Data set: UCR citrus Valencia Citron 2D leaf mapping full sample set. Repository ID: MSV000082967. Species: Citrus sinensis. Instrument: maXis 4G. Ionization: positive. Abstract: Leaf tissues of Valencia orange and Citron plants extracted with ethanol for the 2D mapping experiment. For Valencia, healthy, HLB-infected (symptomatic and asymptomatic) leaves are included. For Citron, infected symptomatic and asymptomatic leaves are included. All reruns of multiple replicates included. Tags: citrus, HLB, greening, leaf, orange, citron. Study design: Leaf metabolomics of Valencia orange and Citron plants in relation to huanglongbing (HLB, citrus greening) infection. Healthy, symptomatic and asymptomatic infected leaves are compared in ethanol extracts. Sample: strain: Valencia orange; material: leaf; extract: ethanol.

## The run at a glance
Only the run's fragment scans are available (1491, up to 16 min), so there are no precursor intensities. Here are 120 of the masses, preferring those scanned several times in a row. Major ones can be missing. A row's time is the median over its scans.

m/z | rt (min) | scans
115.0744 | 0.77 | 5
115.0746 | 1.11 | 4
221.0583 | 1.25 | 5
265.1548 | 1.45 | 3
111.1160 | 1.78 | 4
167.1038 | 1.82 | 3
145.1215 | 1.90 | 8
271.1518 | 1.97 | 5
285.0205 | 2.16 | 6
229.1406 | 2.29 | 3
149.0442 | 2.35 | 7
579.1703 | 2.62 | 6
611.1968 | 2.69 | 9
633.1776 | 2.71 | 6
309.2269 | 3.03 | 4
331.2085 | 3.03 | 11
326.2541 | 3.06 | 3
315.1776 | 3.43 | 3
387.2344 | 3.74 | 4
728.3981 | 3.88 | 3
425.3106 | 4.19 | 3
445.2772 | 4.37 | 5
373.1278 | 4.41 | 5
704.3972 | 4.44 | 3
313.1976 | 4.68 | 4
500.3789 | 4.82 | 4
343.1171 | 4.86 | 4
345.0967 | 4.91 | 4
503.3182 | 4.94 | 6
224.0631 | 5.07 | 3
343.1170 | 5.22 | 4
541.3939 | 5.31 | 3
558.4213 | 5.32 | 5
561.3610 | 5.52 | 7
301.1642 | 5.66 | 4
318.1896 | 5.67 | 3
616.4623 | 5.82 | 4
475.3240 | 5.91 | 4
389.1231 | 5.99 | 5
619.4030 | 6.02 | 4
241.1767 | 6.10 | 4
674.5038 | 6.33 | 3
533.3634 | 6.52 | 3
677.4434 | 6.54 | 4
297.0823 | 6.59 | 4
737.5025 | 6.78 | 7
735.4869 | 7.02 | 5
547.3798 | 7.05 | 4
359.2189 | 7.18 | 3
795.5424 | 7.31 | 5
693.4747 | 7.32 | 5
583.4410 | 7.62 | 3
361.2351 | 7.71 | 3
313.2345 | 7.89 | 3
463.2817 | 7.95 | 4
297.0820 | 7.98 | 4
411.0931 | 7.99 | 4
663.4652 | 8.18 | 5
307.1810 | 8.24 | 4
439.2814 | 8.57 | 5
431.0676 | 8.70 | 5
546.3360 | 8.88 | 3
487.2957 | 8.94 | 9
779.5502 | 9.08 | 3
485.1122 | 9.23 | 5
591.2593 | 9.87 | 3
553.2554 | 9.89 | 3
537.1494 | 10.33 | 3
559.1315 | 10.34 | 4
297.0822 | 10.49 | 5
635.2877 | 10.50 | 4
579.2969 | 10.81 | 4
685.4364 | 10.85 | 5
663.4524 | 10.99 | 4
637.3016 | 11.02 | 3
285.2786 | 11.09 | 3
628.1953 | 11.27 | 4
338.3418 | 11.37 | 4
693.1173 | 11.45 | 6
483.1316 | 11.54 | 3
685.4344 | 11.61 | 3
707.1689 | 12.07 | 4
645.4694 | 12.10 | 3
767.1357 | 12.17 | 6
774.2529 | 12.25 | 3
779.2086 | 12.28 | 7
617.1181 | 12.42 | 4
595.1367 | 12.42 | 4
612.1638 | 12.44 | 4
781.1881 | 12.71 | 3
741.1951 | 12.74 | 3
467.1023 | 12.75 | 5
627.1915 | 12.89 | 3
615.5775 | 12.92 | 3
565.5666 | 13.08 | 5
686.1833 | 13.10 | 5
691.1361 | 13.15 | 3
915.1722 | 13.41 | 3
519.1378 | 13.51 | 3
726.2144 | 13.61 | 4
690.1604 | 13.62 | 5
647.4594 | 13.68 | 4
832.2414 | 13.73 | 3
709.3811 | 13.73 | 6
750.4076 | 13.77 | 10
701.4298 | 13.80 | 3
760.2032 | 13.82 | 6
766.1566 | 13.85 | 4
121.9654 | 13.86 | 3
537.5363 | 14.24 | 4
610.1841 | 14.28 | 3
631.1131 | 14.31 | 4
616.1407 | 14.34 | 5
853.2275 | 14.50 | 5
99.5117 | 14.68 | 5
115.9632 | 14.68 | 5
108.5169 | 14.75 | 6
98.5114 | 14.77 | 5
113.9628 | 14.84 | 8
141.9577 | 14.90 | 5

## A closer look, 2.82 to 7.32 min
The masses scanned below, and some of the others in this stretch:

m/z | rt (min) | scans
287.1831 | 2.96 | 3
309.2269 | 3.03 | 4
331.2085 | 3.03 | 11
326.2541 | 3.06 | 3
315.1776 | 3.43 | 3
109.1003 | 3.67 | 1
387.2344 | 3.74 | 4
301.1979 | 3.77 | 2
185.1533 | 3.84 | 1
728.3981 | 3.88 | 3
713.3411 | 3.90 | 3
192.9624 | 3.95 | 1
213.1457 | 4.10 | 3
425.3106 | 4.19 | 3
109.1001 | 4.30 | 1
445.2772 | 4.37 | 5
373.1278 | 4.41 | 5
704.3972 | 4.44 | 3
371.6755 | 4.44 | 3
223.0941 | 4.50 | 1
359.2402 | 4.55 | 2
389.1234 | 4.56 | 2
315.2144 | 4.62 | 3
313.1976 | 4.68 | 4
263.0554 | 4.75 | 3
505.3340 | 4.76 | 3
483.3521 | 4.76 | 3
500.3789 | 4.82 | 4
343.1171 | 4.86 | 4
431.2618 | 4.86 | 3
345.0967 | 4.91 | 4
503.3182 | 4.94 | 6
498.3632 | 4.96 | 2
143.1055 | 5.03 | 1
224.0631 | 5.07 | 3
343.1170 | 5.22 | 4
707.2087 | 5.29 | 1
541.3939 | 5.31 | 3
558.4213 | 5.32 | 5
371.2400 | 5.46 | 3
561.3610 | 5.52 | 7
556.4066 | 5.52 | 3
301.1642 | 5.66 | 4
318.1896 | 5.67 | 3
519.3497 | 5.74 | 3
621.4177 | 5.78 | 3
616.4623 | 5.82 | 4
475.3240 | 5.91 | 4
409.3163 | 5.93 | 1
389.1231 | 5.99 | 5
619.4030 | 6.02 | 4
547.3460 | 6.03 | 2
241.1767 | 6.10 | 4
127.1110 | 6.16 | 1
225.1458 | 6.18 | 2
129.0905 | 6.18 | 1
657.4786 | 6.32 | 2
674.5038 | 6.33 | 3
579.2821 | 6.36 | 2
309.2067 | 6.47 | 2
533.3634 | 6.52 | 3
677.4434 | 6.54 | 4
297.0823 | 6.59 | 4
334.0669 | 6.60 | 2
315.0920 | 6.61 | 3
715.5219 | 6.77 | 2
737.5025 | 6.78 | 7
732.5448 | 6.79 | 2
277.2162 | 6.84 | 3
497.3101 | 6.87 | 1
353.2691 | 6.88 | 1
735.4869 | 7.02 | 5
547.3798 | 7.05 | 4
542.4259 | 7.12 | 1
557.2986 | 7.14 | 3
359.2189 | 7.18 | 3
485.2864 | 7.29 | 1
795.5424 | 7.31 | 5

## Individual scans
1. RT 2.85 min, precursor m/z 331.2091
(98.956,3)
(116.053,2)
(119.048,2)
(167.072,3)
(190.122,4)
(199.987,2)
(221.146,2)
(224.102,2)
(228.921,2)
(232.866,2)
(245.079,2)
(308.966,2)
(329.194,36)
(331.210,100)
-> Ion formula C15H32NaO6+; adduct and structure open. Another ion of the same compound would help confirm this.

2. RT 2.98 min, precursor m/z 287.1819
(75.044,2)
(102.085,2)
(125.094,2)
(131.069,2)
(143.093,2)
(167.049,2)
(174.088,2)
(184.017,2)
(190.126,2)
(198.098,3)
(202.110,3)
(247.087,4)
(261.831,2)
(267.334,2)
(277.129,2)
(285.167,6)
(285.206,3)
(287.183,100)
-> Best ion formula, uncertain: C13H28NaO5+. Another ion of the same compound would help confirm this.

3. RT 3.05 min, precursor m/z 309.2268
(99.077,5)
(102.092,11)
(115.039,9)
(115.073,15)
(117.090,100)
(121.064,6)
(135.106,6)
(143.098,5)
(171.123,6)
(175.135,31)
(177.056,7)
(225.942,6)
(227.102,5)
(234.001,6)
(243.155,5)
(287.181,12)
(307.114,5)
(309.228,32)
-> Best ion formula, uncertain: C15H33O6+.
Possible structures for C15H32O6 [M+H]+ (probability):
PPG (5), CC(O)COC(C)COC(C)COC(C)COC(C)CO, p=0.43
other, p=0.57
Peak formulas, by exact mass:
309.228: C15H33O6+ (precursor)
121.064: C8H9O+
117.090: C6H13O2+ loss of C9H20O4
115.039: C5H7O3+

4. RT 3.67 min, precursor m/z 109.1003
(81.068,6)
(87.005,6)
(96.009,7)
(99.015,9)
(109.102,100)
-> Best ion formula, uncertain: C8H13+. Another ion of the same compound would help confirm this.

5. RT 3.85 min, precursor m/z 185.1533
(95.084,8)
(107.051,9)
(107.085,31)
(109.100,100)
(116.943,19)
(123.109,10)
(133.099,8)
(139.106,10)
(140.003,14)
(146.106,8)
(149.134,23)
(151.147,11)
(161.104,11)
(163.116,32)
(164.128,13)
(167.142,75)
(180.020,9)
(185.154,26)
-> Best ion formula, uncertain: C11H21O2+. This spectrum alone may not be enough to confirm it.
Peak formulas, by exact mass:
185.154: C11H21O2+ (precursor)
167.142: C11H19O+ loss of H2O
109.100: C8H13+ loss of C3H8O2
107.085: C8H11+

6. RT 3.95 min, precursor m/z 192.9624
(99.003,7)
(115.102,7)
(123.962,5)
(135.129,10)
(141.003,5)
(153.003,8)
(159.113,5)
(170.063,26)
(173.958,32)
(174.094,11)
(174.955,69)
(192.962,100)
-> Likely inorganic or metal-containing ion. This scan alone may not settle the call.

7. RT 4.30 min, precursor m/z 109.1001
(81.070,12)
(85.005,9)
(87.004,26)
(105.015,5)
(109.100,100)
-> Ion formula C8H13+; adduct and structure open. This scan alone may not settle the call.

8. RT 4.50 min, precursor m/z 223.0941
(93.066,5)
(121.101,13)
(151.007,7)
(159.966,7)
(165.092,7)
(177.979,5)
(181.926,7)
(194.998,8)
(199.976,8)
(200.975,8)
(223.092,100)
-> Best ion formula, uncertain: C10H16NaO4+. Another ion of the same compound would help confirm this.

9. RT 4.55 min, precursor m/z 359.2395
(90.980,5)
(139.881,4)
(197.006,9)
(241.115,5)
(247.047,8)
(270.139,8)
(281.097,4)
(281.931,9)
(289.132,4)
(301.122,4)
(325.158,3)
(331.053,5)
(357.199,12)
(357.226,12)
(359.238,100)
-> Best ion formula, uncertain: C17H36NaO6+. Another ion of the same compound would help confirm this.

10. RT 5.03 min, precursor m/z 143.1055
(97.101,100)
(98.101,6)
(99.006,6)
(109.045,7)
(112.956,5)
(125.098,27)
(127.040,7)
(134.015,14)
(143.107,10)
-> C8H15O2+; most likely C8H14O2 as [M+H]+. No structure assigned. This scan alone may not settle the call.
Possible structures for C8H14O2 [M+H]+ (probability):
CCCC1CCCC(=O)O1, p=0.23
3-propyloxan-2-one, CCCC1CCCOC1=O, p=0.04
3-ethyl-2-methylpent-4-enoic acid, C=CC(CC)C(C)C(=O)O, p=0.04
other, p=0.69
Peak formulas, by exact mass:
143.107: C8H15O2+ (precursor)
97.101: C7H13+ loss of CH2O2

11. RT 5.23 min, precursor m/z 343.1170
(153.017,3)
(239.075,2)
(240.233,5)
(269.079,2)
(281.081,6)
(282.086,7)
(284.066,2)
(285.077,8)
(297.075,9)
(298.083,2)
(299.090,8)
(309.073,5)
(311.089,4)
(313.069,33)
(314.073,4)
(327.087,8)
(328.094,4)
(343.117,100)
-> Level 3: C19H18O6 | [M+H]+ | Scutellarein tetramethyl ether or isomer | COc1ccc(-c2cc(=O)c3c(OC)c(OC)c(OC)cc3o2)cc1.
Peak formulas, by exact mass:
343.117: C19H19O6+ (precursor)
327.087: C18H15O6+ loss of CH4
313.069: C17H13O6+ loss of C2H6
311.089: C18H15O5+ loss of CH4O
309.073: C18H13O5+
299.090: C17H15O5+ loss of C2H4O
297.075: C17H13O5+ loss of C2H6O
285.077: C16H13O5+ loss of C3H6O
281.081: C17H13O4+ loss of C2H6O2
269.079: C16H13O4+ loss of C3H6O2
153.017: C7H5O4+ loss of C12H14O2

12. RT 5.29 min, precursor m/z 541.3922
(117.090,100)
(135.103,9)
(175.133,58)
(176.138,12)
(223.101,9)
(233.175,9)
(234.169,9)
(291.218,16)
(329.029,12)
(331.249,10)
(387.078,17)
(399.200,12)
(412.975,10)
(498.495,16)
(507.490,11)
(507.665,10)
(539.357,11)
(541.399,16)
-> Likely PPG (9), CC(O)COC(C)COC(C)COC(C)COC(C)COC(C)COC(C)COC(C)COC(C)CO (C27H56O10, [M+H]+).
Possible structures for C27H56O10 [M+H]+ (probability):
PPG (9), CC(O)COC(C)COC(C)COC(C)COC(C)COC(C)COC(C)COC(C)COC(C)CO, p=0.83
other, p=0.17
Peak formulas, by exact mass:
541.399: C27H57O10+ (precursor)
291.218: C15H31O5+
233.175: C12H25O4+
175.133: C9H19O3+
117.090: C6H13O2+

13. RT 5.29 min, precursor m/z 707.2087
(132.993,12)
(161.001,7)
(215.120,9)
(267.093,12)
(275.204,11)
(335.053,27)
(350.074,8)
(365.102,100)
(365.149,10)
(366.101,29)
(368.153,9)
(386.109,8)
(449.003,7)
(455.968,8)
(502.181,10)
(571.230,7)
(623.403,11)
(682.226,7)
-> Comes out with scan 11, and together they fit one molecule, C19H18O6, as [M+H]+ there and [2M+Na]+ here. Going by this scan only: [2M+Na]+ of C19H18O6; a weak lead is 7,3',4',5'-tetramethoxyflavone, COc1ccc2c(=O)cc(-c3cc(OC)c(OC)c(OC)c3)oc2c1 or something close to it. Likely class: Flavonoids. Another ion of the same compound would help confirm this.
Peak formulas, by exact mass:
365.149: C24H22NaO2+

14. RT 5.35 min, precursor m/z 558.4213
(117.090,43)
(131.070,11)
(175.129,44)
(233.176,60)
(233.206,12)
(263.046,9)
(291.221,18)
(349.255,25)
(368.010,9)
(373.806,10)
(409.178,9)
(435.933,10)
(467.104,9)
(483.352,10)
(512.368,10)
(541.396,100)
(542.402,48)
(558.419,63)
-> Appears at about the same time as scan 12, and the two masses fit one molecule, C27H56O10, as [M+H]+ there and [M+NH4]+ here. So this ion is probably C27H60NO10+.
Peak formulas, by exact mass:
558.419: C27H60NO10+ (precursor)
541.396: C27H57O10+ loss of NH3
483.352: C24H51O9+ loss of C3H9NO
131.070: C6H11O3+
117.090: C6H13O2+

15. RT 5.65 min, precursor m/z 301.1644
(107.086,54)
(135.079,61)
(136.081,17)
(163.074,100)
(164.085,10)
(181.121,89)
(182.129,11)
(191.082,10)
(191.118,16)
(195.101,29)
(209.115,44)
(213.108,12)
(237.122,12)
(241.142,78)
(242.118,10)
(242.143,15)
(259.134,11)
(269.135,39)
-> C15H25O6+; most likely C15H24O6 as [M+H]+. No structure assigned.
Peak formulas, by exact mass:
241.142: C13H21O4+ loss of C2H4O2
209.115: C12H17O3+ loss of C3H8O3
195.101: C11H15O3+ loss of C4H10O3
181.121: C11H17O2+ loss of C4H8O4
163.074: C10H11O2+
135.079: C9H11O+ loss of C6H14O5
107.086: C8H11+ loss of C7H14O6

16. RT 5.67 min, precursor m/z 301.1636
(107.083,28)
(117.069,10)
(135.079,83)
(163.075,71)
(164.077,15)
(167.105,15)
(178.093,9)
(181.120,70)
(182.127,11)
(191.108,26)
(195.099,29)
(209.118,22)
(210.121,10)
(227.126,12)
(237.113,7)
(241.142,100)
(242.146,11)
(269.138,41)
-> C15H25O6+; most likely C15H24O6 as [M+H]+. No structure assigned.
Peak formulas, by exact mass:
269.138: C14H21O5+ loss of CH4O
241.142: C13H21O4+ loss of C2H4O2
237.113: C13H17O4+
227.126: C12H19O4+ loss of C3H6O2
209.118: C12H17O3+ loss of C3H8O3
191.108: C12H15O2+
167.105: C10H15O2+ loss of C5H10O4
163.075: C10H11O2+
135.079: C9H11O+ loss of C6H14O5
117.069: C9H9+

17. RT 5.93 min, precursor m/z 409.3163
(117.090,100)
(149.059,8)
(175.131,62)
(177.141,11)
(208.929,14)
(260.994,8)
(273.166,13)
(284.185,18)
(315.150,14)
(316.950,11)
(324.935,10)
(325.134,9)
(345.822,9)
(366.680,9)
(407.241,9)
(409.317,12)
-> Best ion formula, uncertain: C21H45O7+.
Possible structures for C21H44O7 [M+H]+ (probability):
CC(O)COC(C)COC(C)COC(C)COC(C)COC(C)COC(C)C (in silico), p=0.09
COCCOC(C)COC(C)COC(C)COC(C)COC(C)COC(C)C, p=0.05
other, p=0.86
Peak formulas, by exact mass:
409.317: C21H45O7+ (precursor)
175.131: C9H19O3+
149.059: C9H9O2+
117.090: C6H13O2+

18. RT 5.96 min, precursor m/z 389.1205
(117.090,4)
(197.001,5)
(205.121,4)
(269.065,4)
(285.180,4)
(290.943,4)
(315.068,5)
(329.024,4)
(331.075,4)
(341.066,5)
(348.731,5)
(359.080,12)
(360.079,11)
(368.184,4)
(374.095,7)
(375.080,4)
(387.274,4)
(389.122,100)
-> Ion formula C20H21O8+; adduct and structure open. This scan alone may not settle the call.

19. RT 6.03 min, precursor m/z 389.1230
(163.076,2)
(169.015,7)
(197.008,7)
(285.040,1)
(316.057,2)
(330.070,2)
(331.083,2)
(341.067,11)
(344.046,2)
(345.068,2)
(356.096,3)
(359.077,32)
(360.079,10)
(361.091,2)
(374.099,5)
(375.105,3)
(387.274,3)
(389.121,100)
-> Tentative: 5-Demethylnobiletin (C20H20O8, [M+H]+), COc1ccc(-c2cc(=O)c3c(O)c(OC)c(OC)c(OC)c3o2)cc1OC, or a close isomer.
Peak formulas, by exact mass:
389.121: C20H21O8+ (precursor)
359.077: C18H15O8+ loss of C2H6
341.067: C18H13O7+
331.083: C17H15O7+ loss of C3H6O
197.008: C8H5O6+ loss of C12H16O2
163.076: C10H11O2+

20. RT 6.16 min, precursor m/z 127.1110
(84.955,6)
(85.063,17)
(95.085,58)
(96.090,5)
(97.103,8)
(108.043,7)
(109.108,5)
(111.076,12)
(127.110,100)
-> Ion formula C8H15O+; adduct and structure open. This scan alone may not settle the call.
Peak formulas, by exact mass:
127.110: C8H15O+ (precursor)
95.085: C7H11+ loss of CH4O
85.063: C5H9O+ loss of C3H6

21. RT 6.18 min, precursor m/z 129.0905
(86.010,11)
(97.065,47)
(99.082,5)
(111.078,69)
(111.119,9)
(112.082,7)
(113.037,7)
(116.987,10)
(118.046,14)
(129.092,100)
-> Ion formula C7H13O2+; adduct and structure open. This scan alone may not settle the call.

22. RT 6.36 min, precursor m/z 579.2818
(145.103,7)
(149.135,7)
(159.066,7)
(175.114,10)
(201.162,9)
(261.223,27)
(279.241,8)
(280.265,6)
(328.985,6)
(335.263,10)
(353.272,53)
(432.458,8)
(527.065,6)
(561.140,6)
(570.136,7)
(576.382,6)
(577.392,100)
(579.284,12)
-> Best ion formula, uncertain: C27H47O11S+. This scan alone may not settle the call.

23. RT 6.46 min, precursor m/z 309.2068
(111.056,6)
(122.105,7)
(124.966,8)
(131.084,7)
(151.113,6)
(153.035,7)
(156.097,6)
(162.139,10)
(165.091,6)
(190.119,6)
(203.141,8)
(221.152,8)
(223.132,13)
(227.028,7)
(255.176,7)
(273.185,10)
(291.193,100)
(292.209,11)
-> C18H29O4+; most likely C18H28O4 as [M+H]+. No structure assigned.
Peak formulas, by exact mass:
291.193: C18H27O3+ loss of H2O
273.185: C18H25O2+ loss of 2 H2O
255.176: C18H23O+ loss of 3 H2O
223.132: C13H19O3+ loss of C5H10O
221.152: C14H21O2+ loss of C4H8O2
203.141: C14H19O+ loss of C4H10O3
165.091: C10H13O2+ loss of C8H16O2
151.113: C10H15O+ loss of C8H14O3

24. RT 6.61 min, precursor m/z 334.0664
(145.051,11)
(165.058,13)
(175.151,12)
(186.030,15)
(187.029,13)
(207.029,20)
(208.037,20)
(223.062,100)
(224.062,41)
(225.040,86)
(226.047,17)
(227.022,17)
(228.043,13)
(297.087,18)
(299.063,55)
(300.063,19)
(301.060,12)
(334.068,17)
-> Likely siloxane background ion. This scan alone may not settle the call.

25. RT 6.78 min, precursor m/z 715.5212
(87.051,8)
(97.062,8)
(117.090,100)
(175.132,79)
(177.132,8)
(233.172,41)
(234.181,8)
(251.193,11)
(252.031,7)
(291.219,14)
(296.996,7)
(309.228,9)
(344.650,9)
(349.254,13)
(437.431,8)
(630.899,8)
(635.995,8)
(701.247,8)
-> [M+H]+ of C36H74O13; best candidate, uncertain: PPG (12), CC(O)COC(C)COC(C)COC(C)COC(C)COC(C)COC(C)COC(C)COC(C)COC(C)COC(C)COC(C)CO. Likely class: Organooxygen compounds.
Possible structures for C36H74O13 [M+H]+ (probability):
PPG (12), CC(O)COC(C)COC(C)COC(C)COC(C)COC(C)COC(C)COC(C)COC(C)COC(C)COC(C)COC(C)CO, p=0.60
other, p=0.40
Peak formulas, by exact mass:
349.254: C25H33O+
309.228: C15H33O6+
233.172: C12H25O4+
175.132: C9H19O3+
117.090: C6H13O2+

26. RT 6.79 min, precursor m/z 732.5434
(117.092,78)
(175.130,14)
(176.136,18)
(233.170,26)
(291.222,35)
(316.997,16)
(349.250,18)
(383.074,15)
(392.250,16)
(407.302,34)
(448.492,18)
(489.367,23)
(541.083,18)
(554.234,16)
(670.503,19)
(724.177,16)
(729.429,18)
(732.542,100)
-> Best ion formula, uncertain: C36H78NO13+. Another ion of the same compound would help confirm this.

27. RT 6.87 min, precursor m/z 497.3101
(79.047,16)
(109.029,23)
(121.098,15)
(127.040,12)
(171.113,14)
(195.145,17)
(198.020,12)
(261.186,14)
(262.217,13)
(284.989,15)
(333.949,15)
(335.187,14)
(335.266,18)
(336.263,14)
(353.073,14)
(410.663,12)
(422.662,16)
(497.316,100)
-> Formula: undetermined. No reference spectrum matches.

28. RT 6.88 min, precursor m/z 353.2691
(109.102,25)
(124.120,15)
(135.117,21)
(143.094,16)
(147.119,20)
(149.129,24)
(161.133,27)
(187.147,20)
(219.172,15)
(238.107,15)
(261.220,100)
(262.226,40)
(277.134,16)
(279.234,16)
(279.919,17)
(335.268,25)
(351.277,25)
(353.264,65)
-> Best ion formula, uncertain: C21H37O4+.

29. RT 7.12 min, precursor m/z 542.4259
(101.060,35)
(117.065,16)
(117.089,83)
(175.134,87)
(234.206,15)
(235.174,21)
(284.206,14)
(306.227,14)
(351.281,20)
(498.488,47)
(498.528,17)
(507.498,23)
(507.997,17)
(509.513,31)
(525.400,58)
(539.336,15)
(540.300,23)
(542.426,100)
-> Best ion formula, uncertain: C27H60NO9+. Another ion of the same compound would help confirm this. Much of the strong signal is not assigned to this ion.

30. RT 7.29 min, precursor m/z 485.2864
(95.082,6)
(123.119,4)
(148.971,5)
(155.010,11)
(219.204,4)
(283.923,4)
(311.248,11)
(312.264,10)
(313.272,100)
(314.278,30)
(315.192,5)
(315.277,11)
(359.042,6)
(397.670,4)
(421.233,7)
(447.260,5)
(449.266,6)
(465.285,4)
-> Likely the lipid LPG 16:0 (C22H45O9P, [M+H]+).
Peak formulas, by exact mass:
449.266: C22H42O7P+ loss of 2 H2O
421.233: C20H38O7P+
315.192: C13H32O6P+ loss of C9H14O3
313.272: C19H37O3+ loss of C3H9O6P
155.010: C3H8O5P+

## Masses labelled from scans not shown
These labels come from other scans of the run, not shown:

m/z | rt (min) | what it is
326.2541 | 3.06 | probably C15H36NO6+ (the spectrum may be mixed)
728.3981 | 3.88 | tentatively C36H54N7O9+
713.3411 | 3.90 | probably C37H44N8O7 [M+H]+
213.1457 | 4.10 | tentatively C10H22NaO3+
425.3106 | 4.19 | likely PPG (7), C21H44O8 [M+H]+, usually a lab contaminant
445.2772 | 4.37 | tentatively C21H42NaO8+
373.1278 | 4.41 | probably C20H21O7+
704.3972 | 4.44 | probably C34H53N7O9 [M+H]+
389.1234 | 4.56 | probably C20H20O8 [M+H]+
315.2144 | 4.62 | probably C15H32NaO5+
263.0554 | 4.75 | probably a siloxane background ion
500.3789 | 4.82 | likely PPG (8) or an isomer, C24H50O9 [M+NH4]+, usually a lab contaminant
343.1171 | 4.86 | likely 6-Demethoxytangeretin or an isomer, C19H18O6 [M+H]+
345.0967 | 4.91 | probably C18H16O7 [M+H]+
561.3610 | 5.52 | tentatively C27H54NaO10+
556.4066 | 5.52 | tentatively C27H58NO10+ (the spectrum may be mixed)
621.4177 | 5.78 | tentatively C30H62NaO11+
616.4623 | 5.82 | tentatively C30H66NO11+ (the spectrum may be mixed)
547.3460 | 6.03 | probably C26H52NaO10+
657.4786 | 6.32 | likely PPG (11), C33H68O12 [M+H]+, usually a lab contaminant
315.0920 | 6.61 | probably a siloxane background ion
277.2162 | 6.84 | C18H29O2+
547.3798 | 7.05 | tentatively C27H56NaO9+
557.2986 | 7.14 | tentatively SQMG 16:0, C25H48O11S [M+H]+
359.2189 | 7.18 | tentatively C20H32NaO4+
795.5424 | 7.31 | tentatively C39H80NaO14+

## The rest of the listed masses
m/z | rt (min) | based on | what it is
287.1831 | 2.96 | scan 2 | tentatively C13H28NaO5+, in a PEG-type series, so probably a contaminant
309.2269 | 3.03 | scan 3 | tentatively C15H33O6+
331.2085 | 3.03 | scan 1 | probably C15H32NaO6+, in a PEG-type series, so probably a contaminant
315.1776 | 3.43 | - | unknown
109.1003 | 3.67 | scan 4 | tentatively C8H13+
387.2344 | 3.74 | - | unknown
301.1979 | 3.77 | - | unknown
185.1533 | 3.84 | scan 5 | tentatively C11H21O2+
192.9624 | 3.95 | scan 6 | probably an inorganic or metal-containing ion
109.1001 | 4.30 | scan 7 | probably C8H13+
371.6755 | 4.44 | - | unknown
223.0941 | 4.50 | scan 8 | tentatively C10H16NaO4+
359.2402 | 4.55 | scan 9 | tentatively C17H36NaO6+
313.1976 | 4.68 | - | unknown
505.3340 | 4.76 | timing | probably [M+Na]+ of the molecule that gives 500.3789 (likely PPG (8) or an isomer), usually a lab contaminant
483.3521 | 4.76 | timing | probably [M+H]+ of the molecule that gives 500.3789 (likely PPG (8) or an isomer), usually a lab contaminant
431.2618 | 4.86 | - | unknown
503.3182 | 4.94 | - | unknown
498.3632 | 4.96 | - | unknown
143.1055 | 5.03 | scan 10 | probably C8H14O2 [M+H]+
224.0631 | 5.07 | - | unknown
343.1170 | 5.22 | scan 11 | tentatively Scutellarein tetramethyl ether or an isomer, C19H18O6 [M+H]+
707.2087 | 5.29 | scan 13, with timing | tentatively 7,3',4',5'-tetramethoxyflavone or an isomer, C19H18O6 [2M+Na]+, though it may just be [2M+Na]+ of the molecule that gives 343.1170 (tentatively Scutellarein tetramethyl ether or an isomer)
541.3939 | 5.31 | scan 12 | likely PPG (9), C27H56O10 [M+H]+, usually a lab contaminant
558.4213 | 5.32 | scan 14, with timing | probably [M+NH4]+ of the molecule that gives 541.3939 (likely PPG (9)), usually a lab contaminant
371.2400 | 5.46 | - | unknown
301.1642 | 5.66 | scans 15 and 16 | probably C15H24O6 [M+H]+
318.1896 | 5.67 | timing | probably [M+NH4]+ of the molecule that gives 301.1642 (C15H24O6)
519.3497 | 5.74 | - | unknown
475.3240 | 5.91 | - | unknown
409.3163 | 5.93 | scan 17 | tentatively C21H45O7+
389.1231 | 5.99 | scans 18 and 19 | tentatively 5-Demethylnobiletin or an isomer, C20H20O8 [M+H]+
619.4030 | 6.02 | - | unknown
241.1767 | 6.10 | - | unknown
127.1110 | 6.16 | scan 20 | probably C8H15O+
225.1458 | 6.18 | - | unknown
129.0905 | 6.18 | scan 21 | probably C7H13O2+
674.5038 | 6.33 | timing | probably [M+NH4]+ of the molecule that gives 657.4786 (likely PPG (11)), usually a lab contaminant
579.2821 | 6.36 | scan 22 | tentatively C27H47O11S+
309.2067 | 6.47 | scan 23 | probably C18H28O4 [M+H]+
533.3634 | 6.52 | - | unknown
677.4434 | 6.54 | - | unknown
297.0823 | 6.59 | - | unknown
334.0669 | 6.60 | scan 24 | probably a siloxane background ion
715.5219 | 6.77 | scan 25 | tentatively PPG (12), C36H74O13 [M+H]+, usually a lab contaminant
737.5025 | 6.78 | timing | probably [M+Na]+ of the molecule that gives 715.5219 (tentatively PPG (12)), usually a lab contaminant
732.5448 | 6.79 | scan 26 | tentatively C36H78NO13+
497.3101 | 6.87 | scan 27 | unknown
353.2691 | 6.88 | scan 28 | tentatively C21H37O4+
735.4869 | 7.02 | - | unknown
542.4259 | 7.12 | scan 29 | tentatively C27H60NO9+ (the spectrum may be mixed)
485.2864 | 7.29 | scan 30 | likely LPG 16:0, C22H45O9P [M+H]+

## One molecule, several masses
- At 4.82 min, 3 masses probably come from one molecule, likely PPG (8) or an isomer (C24H50O9), usually a lab contaminant: 500.3789 [M+NH4]+, 483.3521 [M+H]+ and 505.3340 [M+Na]+.
- At 5.31 min, 2 masses probably come from one molecule, likely PPG (9) (C27H56O10), usually a lab contaminant: 541.3939 [M+H]+ and 558.4213 [M+NH4]+.
- At 5.66 min, 2 masses probably come from one molecule, C15H24O6: 301.1642 [M+H]+ and 318.1896 [M+NH4]+.
- At 6.32 min, 2 masses probably come from one molecule, likely PPG (11) (C33H68O12), usually a lab contaminant: 657.4786 [M+H]+ and 674.5038 [M+NH4]+.
- At 6.77 min, 2 masses probably come from one molecule, tentatively PPG (12) (C36H74O13), usually a lab contaminant: 715.5219 [M+H]+ and 737.5025 [M+Na]+.